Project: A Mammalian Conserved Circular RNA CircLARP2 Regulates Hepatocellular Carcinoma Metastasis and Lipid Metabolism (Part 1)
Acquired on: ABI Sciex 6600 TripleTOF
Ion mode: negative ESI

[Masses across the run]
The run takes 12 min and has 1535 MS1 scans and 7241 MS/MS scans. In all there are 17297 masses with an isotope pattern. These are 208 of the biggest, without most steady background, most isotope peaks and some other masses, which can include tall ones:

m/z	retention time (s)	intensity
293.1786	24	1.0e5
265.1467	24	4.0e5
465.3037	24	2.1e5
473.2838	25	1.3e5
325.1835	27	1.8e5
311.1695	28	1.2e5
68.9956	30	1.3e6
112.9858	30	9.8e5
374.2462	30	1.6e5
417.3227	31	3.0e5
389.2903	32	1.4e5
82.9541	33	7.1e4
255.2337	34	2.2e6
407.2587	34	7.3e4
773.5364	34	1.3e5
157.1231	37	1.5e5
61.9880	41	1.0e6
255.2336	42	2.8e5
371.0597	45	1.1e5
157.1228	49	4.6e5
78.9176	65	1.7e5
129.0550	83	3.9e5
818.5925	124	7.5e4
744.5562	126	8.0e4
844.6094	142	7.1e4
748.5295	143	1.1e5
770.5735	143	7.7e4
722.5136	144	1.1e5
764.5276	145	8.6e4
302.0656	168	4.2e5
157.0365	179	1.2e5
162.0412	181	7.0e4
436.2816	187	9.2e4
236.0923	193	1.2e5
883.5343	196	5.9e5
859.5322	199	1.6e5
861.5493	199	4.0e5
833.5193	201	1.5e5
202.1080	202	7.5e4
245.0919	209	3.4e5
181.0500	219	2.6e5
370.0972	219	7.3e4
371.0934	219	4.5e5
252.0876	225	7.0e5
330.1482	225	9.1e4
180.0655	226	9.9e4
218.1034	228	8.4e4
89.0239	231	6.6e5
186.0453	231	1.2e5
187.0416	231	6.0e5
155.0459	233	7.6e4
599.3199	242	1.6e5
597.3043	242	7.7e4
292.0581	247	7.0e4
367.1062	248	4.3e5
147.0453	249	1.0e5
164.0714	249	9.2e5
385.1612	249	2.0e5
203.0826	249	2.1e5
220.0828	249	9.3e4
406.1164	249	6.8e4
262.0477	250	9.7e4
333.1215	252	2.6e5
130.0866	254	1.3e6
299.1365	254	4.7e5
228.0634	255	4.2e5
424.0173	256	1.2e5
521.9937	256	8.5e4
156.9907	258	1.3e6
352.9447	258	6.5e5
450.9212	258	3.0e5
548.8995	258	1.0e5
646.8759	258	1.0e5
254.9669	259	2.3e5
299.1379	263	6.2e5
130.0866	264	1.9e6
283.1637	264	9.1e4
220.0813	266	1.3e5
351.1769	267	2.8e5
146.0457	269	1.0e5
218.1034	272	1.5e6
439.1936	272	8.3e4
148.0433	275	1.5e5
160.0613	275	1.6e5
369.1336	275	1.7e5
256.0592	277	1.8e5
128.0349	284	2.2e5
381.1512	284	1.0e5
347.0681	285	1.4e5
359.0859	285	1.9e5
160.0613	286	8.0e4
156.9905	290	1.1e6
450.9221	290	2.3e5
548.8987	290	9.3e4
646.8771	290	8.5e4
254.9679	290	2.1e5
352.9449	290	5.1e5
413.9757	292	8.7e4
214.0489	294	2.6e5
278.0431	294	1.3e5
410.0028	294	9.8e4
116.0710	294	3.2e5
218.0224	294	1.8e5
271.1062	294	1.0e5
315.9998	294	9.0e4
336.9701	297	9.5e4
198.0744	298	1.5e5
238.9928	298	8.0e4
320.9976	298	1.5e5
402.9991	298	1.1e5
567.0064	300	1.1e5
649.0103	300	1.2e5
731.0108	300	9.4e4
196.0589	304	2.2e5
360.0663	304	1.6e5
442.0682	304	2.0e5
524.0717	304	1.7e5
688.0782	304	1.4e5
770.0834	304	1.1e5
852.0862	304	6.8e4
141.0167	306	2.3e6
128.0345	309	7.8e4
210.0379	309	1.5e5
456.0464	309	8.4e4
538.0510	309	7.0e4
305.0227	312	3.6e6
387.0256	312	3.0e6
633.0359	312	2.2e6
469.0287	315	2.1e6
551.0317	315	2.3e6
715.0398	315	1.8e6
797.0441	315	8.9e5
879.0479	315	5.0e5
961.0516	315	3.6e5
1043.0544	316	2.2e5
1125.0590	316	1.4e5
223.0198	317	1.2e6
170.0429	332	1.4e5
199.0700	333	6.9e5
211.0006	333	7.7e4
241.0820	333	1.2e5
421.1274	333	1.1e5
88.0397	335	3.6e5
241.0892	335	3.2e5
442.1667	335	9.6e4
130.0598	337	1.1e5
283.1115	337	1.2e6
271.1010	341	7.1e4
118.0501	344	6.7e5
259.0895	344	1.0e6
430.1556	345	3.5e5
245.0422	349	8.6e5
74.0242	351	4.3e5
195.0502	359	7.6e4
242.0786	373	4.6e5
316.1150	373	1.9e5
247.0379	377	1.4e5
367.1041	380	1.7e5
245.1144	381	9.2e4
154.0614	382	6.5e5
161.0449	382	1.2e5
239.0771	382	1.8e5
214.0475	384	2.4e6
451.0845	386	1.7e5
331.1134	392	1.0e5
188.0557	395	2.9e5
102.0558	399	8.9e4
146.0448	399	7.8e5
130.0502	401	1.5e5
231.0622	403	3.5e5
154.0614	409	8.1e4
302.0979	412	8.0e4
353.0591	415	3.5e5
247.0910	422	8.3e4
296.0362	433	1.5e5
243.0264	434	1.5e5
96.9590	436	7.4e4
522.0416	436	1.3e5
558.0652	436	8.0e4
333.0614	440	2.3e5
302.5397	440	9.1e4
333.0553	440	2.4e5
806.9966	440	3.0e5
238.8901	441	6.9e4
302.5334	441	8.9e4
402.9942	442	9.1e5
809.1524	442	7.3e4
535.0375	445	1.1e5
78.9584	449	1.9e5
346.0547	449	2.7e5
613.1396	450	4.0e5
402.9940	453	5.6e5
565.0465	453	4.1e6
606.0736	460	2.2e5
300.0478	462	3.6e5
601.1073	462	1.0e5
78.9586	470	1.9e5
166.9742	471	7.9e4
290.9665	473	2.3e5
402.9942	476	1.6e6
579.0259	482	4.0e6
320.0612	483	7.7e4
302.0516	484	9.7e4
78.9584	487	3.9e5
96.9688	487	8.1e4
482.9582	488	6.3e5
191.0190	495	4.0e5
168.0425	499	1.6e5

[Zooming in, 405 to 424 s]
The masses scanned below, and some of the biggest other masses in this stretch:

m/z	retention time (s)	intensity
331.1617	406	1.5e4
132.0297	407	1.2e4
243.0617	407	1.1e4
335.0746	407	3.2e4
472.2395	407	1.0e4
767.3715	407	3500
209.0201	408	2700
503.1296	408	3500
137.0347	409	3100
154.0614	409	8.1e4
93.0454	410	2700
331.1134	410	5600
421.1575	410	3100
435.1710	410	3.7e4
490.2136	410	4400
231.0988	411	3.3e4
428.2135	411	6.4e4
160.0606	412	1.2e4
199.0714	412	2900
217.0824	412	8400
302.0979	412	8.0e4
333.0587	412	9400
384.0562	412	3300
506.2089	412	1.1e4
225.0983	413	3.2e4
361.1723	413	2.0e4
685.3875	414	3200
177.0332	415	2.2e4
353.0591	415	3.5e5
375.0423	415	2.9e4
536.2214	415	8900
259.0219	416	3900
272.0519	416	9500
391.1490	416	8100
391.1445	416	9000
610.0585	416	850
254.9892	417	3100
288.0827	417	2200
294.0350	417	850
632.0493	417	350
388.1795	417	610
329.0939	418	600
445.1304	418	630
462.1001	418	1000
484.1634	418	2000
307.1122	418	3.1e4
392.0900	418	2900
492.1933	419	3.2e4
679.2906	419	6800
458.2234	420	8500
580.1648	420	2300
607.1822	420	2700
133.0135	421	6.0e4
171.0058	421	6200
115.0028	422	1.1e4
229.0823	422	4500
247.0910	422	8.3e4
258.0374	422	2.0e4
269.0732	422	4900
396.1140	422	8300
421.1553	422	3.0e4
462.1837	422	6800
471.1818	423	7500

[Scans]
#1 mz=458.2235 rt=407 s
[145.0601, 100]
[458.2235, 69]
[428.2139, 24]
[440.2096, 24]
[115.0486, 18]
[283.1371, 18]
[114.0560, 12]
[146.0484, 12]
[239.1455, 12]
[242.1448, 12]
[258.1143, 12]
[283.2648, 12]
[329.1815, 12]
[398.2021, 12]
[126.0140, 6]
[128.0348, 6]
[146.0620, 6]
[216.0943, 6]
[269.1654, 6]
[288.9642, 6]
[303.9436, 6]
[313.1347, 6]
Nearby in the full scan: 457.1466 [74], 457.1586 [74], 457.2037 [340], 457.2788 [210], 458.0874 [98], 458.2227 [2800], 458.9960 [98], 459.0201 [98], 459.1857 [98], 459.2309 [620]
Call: Neutral losses: CH2O to 428.2139, C2H4O2 to 398.2021, C5H7NO3 to 329.1815. By mass alone: 128.0348 C5H6NO3-, 114.0560 C5H8NO2-.

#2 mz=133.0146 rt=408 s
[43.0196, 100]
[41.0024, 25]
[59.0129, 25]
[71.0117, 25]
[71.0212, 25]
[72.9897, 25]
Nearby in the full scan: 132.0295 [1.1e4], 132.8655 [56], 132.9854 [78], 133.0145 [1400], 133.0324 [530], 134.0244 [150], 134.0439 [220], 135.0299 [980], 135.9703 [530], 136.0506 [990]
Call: Composition C4H5O5-; not identified further.
Peak assignments:
- 41.0024 C2HO- loss of C2H4O4
- 43.0196 C2H3O- loss of C2H2O4
- 59.0129 C2H3O2- loss of C2H2O3

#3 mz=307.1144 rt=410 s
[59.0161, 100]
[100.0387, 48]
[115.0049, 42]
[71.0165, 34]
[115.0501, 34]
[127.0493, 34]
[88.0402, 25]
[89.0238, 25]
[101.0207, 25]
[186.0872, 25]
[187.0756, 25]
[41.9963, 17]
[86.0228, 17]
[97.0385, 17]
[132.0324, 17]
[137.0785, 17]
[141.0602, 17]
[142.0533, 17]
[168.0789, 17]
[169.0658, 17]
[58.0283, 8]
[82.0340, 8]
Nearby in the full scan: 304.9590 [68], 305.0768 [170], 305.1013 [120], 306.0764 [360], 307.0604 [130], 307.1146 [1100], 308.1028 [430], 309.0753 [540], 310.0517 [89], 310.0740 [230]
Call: Composition C11H19N2O8-; not identified further. A better scan would help confirm this.

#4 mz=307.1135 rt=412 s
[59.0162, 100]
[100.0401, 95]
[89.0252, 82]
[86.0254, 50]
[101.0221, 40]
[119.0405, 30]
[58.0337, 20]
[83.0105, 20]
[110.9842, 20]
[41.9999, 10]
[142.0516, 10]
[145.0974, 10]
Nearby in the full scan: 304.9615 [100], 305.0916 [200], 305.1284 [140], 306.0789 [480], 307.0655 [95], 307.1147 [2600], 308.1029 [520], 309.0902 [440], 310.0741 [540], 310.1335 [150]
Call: Ion C11H19N2O8-, likely [M-H]- of C11H20N2O8; structure open. Much of the strong signal is not assigned to this ion.

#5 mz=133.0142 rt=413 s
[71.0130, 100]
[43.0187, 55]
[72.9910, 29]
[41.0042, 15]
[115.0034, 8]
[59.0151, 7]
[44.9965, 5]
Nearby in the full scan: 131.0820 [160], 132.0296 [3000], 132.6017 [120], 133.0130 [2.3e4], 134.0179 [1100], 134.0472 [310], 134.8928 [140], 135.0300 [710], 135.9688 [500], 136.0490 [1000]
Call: C4H6O5, seen as [M-H]-. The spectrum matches Malic acid, O=C(O)CC(O)C(=O)O (MSI level 2). (Hydroxy acids and derivatives).
Peak assignments:
- 41.0042 C2HO- loss of C2H4O4
- 43.0187 C2H3O- loss of C2H2O4
- 59.0151 C2H3O2- acetate or sugar cross-ring ion
- 71.0130 C3H3O2- loss of CH2O3
- 115.0034 C4H3O4- loss of H2O

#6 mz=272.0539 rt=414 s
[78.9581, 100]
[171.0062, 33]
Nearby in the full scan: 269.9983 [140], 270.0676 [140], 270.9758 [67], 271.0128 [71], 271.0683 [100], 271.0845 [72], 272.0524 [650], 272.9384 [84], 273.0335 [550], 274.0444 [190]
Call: Ion C7H15NO8P-, likely [M-H]- of C7H16NO8P; structure open.
Peak assignments:
- 78.9581 O3P-
- 171.0062 C3H8O6P-

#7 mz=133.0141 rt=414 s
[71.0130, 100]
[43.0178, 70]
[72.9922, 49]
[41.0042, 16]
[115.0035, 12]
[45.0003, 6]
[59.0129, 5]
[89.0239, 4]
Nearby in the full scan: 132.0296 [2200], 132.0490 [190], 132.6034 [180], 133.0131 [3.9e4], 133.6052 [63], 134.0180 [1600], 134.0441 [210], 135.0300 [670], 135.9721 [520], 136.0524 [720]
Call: Composition C4H5O5-; not identified further. A better scan would help confirm this.
Peak assignments:
- 41.0042 C2HO- loss of C2H4O4
- 43.0178 C2H3O- loss of C2H2O4
- 59.0129 C2H3O2- loss of C2H2O3
- 71.0130 C3H3O2- loss of CH2O3
- 72.9922 C2HO3- loss of C2H4O2
- 115.0035 C4H3O4- loss of H2O

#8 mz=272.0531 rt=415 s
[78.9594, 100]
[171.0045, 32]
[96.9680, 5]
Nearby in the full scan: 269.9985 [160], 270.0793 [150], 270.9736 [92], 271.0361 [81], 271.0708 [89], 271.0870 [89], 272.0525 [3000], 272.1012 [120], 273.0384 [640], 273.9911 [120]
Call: Ion C7H15NO8P-, likely [M-H]- of C7H16NO8P; structure open.
Peak assignments:
- 78.9594 O3P-

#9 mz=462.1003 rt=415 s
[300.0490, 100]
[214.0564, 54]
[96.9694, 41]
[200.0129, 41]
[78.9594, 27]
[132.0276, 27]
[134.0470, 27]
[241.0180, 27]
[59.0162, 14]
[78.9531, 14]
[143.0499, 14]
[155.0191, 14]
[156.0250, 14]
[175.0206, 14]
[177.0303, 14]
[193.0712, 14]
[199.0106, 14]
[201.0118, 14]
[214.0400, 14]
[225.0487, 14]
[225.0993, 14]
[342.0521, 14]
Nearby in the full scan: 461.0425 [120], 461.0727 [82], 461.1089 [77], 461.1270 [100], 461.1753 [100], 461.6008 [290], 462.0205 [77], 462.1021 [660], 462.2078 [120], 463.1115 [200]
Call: Tentative composition C14H25NO14P-.
Peak assignments:
- 78.9594 O3P-
- 96.9694 H2O4P-
- 143.0499 C10H7O-
- 193.0712 C7H13O6-
- 200.0129 C7H7NO4P-
- 214.0564 C5H12NO8-
- 225.0993 C8H17O7-
- 241.0180 C6H9O10-
- 300.0490 C8H15NO9P-

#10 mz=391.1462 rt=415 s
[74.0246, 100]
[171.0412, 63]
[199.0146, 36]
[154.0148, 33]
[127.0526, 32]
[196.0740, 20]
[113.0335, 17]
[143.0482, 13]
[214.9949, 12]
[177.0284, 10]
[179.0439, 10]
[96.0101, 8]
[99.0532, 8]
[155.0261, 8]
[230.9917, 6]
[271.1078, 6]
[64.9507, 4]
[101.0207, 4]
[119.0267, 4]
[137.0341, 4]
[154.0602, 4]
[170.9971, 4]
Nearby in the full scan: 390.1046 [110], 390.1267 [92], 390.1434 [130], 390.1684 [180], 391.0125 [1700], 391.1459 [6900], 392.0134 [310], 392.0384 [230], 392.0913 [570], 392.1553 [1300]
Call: By mass alone: 154.0148 C6H4NO4-, 96.0101 C4H2NO2-, 74.0246 C2H4NO2-. Often a marker: 74.0246 (glycinate); isomers are possible.

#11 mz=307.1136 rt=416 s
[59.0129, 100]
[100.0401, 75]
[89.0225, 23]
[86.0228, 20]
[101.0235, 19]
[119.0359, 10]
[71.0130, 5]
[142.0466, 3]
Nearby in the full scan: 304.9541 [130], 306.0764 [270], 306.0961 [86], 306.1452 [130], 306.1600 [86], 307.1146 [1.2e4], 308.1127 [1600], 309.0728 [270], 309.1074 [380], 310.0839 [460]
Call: Ion C11H19N2O8-, likely [M-H]- of C11H20N2O8; structure open. Class: Organooxygen compounds.
Candidates for C11H20N2O8 [M-H]-, with the chance of each:
- Tn Antigen, CC(=O)NC1C(OCC(N)C(=O)O)OC(CO)C(O)C1O (0.25)
- not listed (0.75)
Peak assignments:
- 59.0129 C2H3O2-
- 71.0130 C3H3O2-
- 100.0401 C4H6NO2-
- 101.0235 C4H5O3-
- 119.0359 C4H7O4-

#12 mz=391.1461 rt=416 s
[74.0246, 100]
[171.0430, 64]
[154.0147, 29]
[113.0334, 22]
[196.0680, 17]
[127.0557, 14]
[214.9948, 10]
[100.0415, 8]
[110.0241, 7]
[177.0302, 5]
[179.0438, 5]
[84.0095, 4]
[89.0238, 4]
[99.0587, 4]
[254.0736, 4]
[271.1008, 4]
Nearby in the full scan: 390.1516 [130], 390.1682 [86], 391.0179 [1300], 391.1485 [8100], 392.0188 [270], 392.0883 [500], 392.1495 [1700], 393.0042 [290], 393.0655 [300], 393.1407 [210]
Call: By mass alone: 154.0147 C6H4NO4-, 127.0557 C10H7-, 100.0415 C4H6NO2-, 74.0246 C2H4NO2-. Often a marker: 74.0246 (glycinate); isomers are possible.

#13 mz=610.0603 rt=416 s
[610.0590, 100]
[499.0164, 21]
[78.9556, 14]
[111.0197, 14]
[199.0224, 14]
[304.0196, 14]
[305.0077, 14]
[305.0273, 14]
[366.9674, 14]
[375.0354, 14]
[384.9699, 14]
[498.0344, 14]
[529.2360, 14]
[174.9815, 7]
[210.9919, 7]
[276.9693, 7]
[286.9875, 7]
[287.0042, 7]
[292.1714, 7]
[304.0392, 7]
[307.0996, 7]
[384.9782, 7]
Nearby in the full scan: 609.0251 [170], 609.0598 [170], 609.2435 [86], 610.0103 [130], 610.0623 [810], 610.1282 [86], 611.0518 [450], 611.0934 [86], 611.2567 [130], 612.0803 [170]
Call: Tentative composition C18H22N5O15P2-.
Candidates for C18H23N5O15P2 [M-H]-, with the chance of each:
- Nc1ccn(C2OC3COP(=O)(O)OC4C(COP(=O)(O)OC3C2O)OC(n2ccc(=O)[nH]c2=O)C4O)c(=O)n1 (0.20)
- Nc1ccn(C2OC(COP(=O)(O)OC3C(COP(=O)=O)OC(n4ccc(=O)[nH]c4=O)C3O)C(O)C2O)c(=O)n1 (0.13)
- not listed (0.67)
Peak assignments:
- 111.0197 C4H3N2O2-
- 610.0590 C18H22N5O15P2- precursor

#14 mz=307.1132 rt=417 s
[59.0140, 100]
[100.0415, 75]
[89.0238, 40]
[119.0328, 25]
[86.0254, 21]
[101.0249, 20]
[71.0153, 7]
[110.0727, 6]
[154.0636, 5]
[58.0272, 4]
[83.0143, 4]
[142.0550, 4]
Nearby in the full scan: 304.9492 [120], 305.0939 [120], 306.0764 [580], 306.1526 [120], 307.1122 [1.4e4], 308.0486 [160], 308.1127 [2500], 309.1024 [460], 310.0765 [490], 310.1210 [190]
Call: Ion C11H19N2O8-, likely [M-H]- of C11H20N2O8; structure open. Class: Organooxygen compounds.
Candidates for C11H20N2O8 [M-H]-, with the chance of each:
- Tn Antigen, CC(=O)NC1C(OCC(N)C(=O)O)OC(CO)C(O)C1O (0.25)
- not listed (0.75)
Peak assignments:
- 59.0140 C2H3O2-
- 83.0143 C4H3O2-
- 86.0254 C3H4NO2-
- 89.0238 C3H5O3-
- 100.0415 C4H6NO2-
- 101.0249 C4H5O3-

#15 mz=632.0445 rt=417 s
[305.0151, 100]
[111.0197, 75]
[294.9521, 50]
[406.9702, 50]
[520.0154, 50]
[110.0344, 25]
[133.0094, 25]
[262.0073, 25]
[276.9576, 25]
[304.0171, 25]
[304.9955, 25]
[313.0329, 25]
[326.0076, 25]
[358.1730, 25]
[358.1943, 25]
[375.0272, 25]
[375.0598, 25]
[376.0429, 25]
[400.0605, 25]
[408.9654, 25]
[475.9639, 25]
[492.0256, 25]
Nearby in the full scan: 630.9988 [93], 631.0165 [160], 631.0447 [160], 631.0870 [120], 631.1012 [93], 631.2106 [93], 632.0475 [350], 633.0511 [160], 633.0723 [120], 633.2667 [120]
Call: Tentative composition C18H21N5NaO15P2-. Another ion of the same compound would help confirm this.
Peak assignments:
- 111.0197 C4H3N2O2-

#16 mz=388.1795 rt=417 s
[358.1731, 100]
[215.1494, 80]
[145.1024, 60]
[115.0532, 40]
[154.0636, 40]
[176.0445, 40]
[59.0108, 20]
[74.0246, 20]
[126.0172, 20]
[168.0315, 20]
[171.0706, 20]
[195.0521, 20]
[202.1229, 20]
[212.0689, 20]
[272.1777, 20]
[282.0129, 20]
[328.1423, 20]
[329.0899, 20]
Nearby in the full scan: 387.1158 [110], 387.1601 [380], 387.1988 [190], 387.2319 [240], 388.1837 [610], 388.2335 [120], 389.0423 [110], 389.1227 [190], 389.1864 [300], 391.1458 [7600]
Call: By mass alone: 145.1024 C11H13-, 74.0246 C2H4NO2-. Often a marker: 74.0246 (glycinate); isomers are possible.

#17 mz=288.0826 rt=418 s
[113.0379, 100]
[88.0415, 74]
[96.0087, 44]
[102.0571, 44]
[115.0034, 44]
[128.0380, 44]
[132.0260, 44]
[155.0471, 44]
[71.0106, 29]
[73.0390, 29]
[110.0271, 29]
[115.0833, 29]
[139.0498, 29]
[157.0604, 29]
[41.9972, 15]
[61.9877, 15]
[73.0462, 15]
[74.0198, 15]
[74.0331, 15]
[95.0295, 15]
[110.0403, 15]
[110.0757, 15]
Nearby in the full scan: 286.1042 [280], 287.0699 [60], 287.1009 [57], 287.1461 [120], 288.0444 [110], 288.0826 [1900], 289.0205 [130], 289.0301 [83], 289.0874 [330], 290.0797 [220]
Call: By mass alone: 115.0034 C4H3O4-, 102.0571 C4H8NO2-, 96.0087 C4H2NO2-, 88.0415 C3H6NO2-.

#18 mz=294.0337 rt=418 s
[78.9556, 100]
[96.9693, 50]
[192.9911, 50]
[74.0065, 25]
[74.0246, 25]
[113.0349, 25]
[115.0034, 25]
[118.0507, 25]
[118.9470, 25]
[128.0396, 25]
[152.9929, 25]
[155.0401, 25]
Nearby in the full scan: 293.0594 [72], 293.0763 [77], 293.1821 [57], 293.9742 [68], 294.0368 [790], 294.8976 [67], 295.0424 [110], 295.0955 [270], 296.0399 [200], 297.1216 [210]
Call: Appears at about the same time as scan 6, and together they fit one molecule, C7H16NO8P, as [M-H]- there and [M+Na-2H]- here. The ion is then C7H14NNaO8P-.
Peak assignments:
- 74.0246 C2H4NO2-
- 96.9693 H2O4P-
- 115.0034 C4H3O4-
- 118.0507 C4H8NO3-
- 152.9929 CH7NaO5P-
- 192.9911 C5H6O6P-

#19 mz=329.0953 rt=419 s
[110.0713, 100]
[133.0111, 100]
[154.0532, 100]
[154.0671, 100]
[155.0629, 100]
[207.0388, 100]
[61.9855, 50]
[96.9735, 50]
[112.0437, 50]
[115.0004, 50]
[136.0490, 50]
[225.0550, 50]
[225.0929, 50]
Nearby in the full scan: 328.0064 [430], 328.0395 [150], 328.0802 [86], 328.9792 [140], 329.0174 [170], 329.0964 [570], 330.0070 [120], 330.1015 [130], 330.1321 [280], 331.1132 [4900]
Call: Elutes with scan 4, and the two masses fit one molecule, C11H20N2O8, as [M-H]- there and [M+Na-2H]- here. That would make the ion C11H18N2NaO8-.
Peak assignments:
- 115.0004 C2H4NaO4-
- 133.0111 C2H6NaO5-
- 154.0671 C11H8N-
- 207.0388 C7H8N2NaO4-

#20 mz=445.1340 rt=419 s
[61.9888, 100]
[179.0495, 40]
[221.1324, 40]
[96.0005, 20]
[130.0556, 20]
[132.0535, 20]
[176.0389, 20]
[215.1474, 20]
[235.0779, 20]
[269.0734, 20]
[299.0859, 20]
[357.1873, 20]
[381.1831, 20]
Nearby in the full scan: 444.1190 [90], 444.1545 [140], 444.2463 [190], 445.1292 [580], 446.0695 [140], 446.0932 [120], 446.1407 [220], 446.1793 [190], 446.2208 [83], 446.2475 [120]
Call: Tentative formulas, best first: C24H21N4O3S-, score 0.10.

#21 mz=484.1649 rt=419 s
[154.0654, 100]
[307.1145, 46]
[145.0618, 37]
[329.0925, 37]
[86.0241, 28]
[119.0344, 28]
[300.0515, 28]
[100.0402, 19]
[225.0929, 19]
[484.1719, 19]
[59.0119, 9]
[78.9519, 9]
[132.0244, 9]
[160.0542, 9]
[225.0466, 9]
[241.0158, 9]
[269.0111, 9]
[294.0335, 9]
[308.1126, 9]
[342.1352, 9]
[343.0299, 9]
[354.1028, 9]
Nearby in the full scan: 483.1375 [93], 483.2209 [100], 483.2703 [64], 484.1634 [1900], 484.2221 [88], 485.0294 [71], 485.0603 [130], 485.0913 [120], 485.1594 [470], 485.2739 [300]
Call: By mass alone: 100.0402 C4H6NO2-, 86.0241 C3H4NO2-.

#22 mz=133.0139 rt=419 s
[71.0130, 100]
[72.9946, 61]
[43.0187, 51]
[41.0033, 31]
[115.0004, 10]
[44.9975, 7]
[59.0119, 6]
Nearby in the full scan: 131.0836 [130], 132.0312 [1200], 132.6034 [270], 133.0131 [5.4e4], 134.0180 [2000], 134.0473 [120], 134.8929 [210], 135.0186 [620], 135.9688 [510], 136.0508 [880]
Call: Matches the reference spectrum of Malic acid. Formula C4H6O5, ion [M-H]-, structure O=C(O)CC(O)C(=O)O. (Organic acids and derivatives > Hydroxy acids and derivatives).
Peak assignments:
- 41.0033 C2HO- loss of C2H4O4
- 43.0187 C2H3O- loss of C2H2O4
- 44.9975 CHO2- loss of C3H4O3
- 71.0130 C3H3O2- loss of CH2O3

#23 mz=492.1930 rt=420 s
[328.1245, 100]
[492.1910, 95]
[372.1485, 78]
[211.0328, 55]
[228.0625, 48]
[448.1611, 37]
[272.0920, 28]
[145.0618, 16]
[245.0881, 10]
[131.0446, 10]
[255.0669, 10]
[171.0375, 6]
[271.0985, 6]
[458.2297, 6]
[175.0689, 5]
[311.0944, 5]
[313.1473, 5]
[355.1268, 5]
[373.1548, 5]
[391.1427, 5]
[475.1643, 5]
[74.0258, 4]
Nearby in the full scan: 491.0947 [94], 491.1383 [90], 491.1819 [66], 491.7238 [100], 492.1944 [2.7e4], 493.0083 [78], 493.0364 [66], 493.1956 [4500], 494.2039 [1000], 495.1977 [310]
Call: Tentative composition C18H30N5O11-.
Candidates for C18H31N5O11 [M-H]-, with the chance of each:
- CC(=O)NC1C(NC(=O)CC(N)C(=O)NC(C(=O)NCC(=O)O)C(C)O)OC(CO)C(O)C1O (in silico) (0.09)
- CC(=O)NC1C(NC(=O)CC(NC(=O)C(N)C(C)O)C(=O)NCC(=O)O)OC(CO)C(O)C1O (in silico) (0.03)
- not listed (0.88)
Peak assignments:
- 145.0618 C5H9N2O3-
- 228.0625 C8H10N3O5-
- 272.0920 C15H14NO4-
- 372.1485 C13H26NO11-
- 475.1643 C18H27N4O11- loss of NH3
- 492.1910 C18H30N5O11- precursor

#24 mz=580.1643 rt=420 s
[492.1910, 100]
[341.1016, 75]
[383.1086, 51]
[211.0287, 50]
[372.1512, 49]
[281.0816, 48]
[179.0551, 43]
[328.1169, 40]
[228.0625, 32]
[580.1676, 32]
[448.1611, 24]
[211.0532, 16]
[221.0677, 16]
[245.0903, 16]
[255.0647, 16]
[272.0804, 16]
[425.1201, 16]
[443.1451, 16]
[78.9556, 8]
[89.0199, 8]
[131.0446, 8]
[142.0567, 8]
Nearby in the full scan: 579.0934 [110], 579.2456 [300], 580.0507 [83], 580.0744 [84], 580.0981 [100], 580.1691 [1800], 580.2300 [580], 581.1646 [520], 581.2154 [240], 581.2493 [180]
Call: Ion C20H35ClNO16-, likely [M+Cl]- of C20H35NO16; structure open. A better scan would help confirm this.
Candidates for C20H35NO16 [M+Cl]-, with the chance of each:
- alpha-Man-(1->3)-Man-(1->4)-GlcNAc, CC(=O)NC1C(O)OC(CO)C(OC2OC(CO)C(O)C(OC3OC(CO)C(O)C(O)C3O)C2O)C1O (0.09)
- CC(=O)NC1C(O)OC(CO)C(OC2OC(C(O)CO)C(O)C2OC2OC(CO)C(O)C(O)C2O)C1O (0.04)
- CC(=O)NC1C(O)OC(CO)C(OC2OC(CO)C(O)C(O)C2OC2OC(CO)C(O)C(O)C2O)C1O (0.03)
- not listed (0.84)
Peak assignments:
- 179.0551 C6H11O6-
- 211.0532 C11H12ClO2-
- 221.0677 C8H13O7-
- 228.0625 C7H15ClNO5-
- 328.1169 C12H23ClNO7-
- 341.1016 C13H22ClO8-
- 372.1512 C13H26NO11-
- 383.1086 C15H24ClO9-
- 425.1201 C17H26ClO10-
- 448.1611 C16H31ClNO11-
- 492.1910 C17H34NO15- loss of C3HClO
- 580.1676 C20H35ClNO16- precursor

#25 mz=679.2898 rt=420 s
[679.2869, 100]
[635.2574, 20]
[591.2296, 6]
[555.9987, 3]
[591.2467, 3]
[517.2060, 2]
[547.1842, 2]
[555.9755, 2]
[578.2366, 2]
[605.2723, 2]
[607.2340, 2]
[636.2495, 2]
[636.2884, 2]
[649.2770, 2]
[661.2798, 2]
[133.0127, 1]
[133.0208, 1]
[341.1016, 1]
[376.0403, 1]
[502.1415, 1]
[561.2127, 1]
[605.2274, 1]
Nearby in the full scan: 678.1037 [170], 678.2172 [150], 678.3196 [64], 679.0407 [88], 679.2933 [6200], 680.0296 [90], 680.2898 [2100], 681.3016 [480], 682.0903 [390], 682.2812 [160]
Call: Tentative formulas, best first: C29H47N2O16-, score 0.34.

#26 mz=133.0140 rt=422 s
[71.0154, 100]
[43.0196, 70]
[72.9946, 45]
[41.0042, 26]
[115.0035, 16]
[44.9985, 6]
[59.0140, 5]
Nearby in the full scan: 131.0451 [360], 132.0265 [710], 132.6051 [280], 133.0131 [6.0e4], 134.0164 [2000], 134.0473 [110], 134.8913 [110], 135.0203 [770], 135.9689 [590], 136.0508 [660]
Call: [M-H]- of Malic acid (C4H6O5); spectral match. O=C(O)CC(O)C(=O)O. Belongs to Organic acids and derivatives / Hydroxy acids and derivatives.
Peak assignments:
- 41.0042 C2HO- loss of C2H4O4
- 43.0196 C2H3O- loss of C2H2O4
- 44.9985 CHO2- loss of C3H4O3
- 59.0140 C2H3O2- acetate or sugar cross-ring ion
- 115.0035 C4H3O4- loss of H2O

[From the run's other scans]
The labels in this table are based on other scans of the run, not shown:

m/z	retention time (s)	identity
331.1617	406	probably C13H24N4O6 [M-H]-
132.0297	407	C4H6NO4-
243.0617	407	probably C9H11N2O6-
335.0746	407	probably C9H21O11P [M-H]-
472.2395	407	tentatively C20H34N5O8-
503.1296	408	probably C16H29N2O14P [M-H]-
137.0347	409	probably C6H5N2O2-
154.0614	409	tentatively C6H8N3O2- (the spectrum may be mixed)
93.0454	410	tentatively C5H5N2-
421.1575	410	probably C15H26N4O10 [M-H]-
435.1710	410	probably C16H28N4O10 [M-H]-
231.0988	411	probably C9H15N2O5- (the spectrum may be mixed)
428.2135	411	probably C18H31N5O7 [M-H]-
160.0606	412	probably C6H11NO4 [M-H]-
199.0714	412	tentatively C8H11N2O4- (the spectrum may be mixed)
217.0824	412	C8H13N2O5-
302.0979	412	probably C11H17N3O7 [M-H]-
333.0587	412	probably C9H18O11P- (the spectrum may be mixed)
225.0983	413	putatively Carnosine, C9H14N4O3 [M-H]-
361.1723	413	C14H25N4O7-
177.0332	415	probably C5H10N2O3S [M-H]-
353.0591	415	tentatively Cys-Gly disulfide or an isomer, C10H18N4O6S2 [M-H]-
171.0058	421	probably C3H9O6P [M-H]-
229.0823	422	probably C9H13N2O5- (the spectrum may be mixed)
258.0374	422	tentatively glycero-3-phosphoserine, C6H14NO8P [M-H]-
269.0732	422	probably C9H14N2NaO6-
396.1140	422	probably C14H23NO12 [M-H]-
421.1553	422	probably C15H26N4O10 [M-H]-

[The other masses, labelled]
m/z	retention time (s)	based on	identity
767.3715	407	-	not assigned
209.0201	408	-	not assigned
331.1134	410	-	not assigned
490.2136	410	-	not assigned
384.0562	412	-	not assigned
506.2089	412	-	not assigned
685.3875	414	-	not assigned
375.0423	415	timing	probably [M+Na-2H]- of the molecule that gives 353.0591 (tentatively Cys-Gly disulfide or an isomer)
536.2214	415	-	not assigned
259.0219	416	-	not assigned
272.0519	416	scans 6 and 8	probably C7H16NO8P [M-H]-
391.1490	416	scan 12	not assigned
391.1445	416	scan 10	not assigned
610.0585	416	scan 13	tentatively C18H22N5O15P2-
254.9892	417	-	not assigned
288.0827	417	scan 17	not assigned
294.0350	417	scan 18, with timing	probably [M+Na-2H]- of the molecule that gives 272.0519 (C7H16NO8P)
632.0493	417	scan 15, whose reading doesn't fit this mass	not assigned
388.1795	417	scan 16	not assigned
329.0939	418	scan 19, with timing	probably [M+Na-2H]- of the molecule that gives 307.1122 (C11H20N2O8)
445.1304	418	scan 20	not assigned
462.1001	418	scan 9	tentatively C14H25NO14P-
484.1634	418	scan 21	not assigned
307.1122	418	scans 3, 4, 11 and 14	probably C11H20N2O8 [M-H]- (the spectrum may be mixed)
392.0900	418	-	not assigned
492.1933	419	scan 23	tentatively C18H30N5O11-
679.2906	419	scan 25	not assigned
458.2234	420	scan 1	not assigned
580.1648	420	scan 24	probably C20H35NO16 [M+Cl]-
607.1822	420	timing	probably [M+NO3]- of the molecule that gives 580.1648 (C20H35NO16)
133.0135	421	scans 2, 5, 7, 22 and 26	putatively Malic acid, C4H6O5 [M-H]-
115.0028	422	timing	probably [M-H-H2O]- of the molecule that gives 133.0135 (putatively Malic acid)
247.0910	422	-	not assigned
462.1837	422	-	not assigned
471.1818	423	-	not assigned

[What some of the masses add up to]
- At 415 s, 2 masses probably come from one molecule, tentatively Cys-Gly disulfide or an isomer (C10H18N4O6S2): 353.0591 [M-H]- and 375.0423 [M+Na-2H]-.
- At 416 s, 2 masses probably come from one molecule, C7H16NO8P: 272.0519 [M-H]- and 294.0350 [M+Na-2H]-.
- At 418 s, 2 masses probably come from one molecule, C11H20N2O8: 307.1122 [M-H]- and 329.0939 [M+Na-2H]-.
- At 420 s, 2 masses probably come from one molecule, C20H35NO16: 580.1648 [M+Cl]- and 607.1822 [M+NO3]-.
- At 421 s, 2 masses probably come from one molecule, putatively Malic acid (C4H6O5): 133.0135 [M-H]- and 115.0028 [M-H-H2O]-.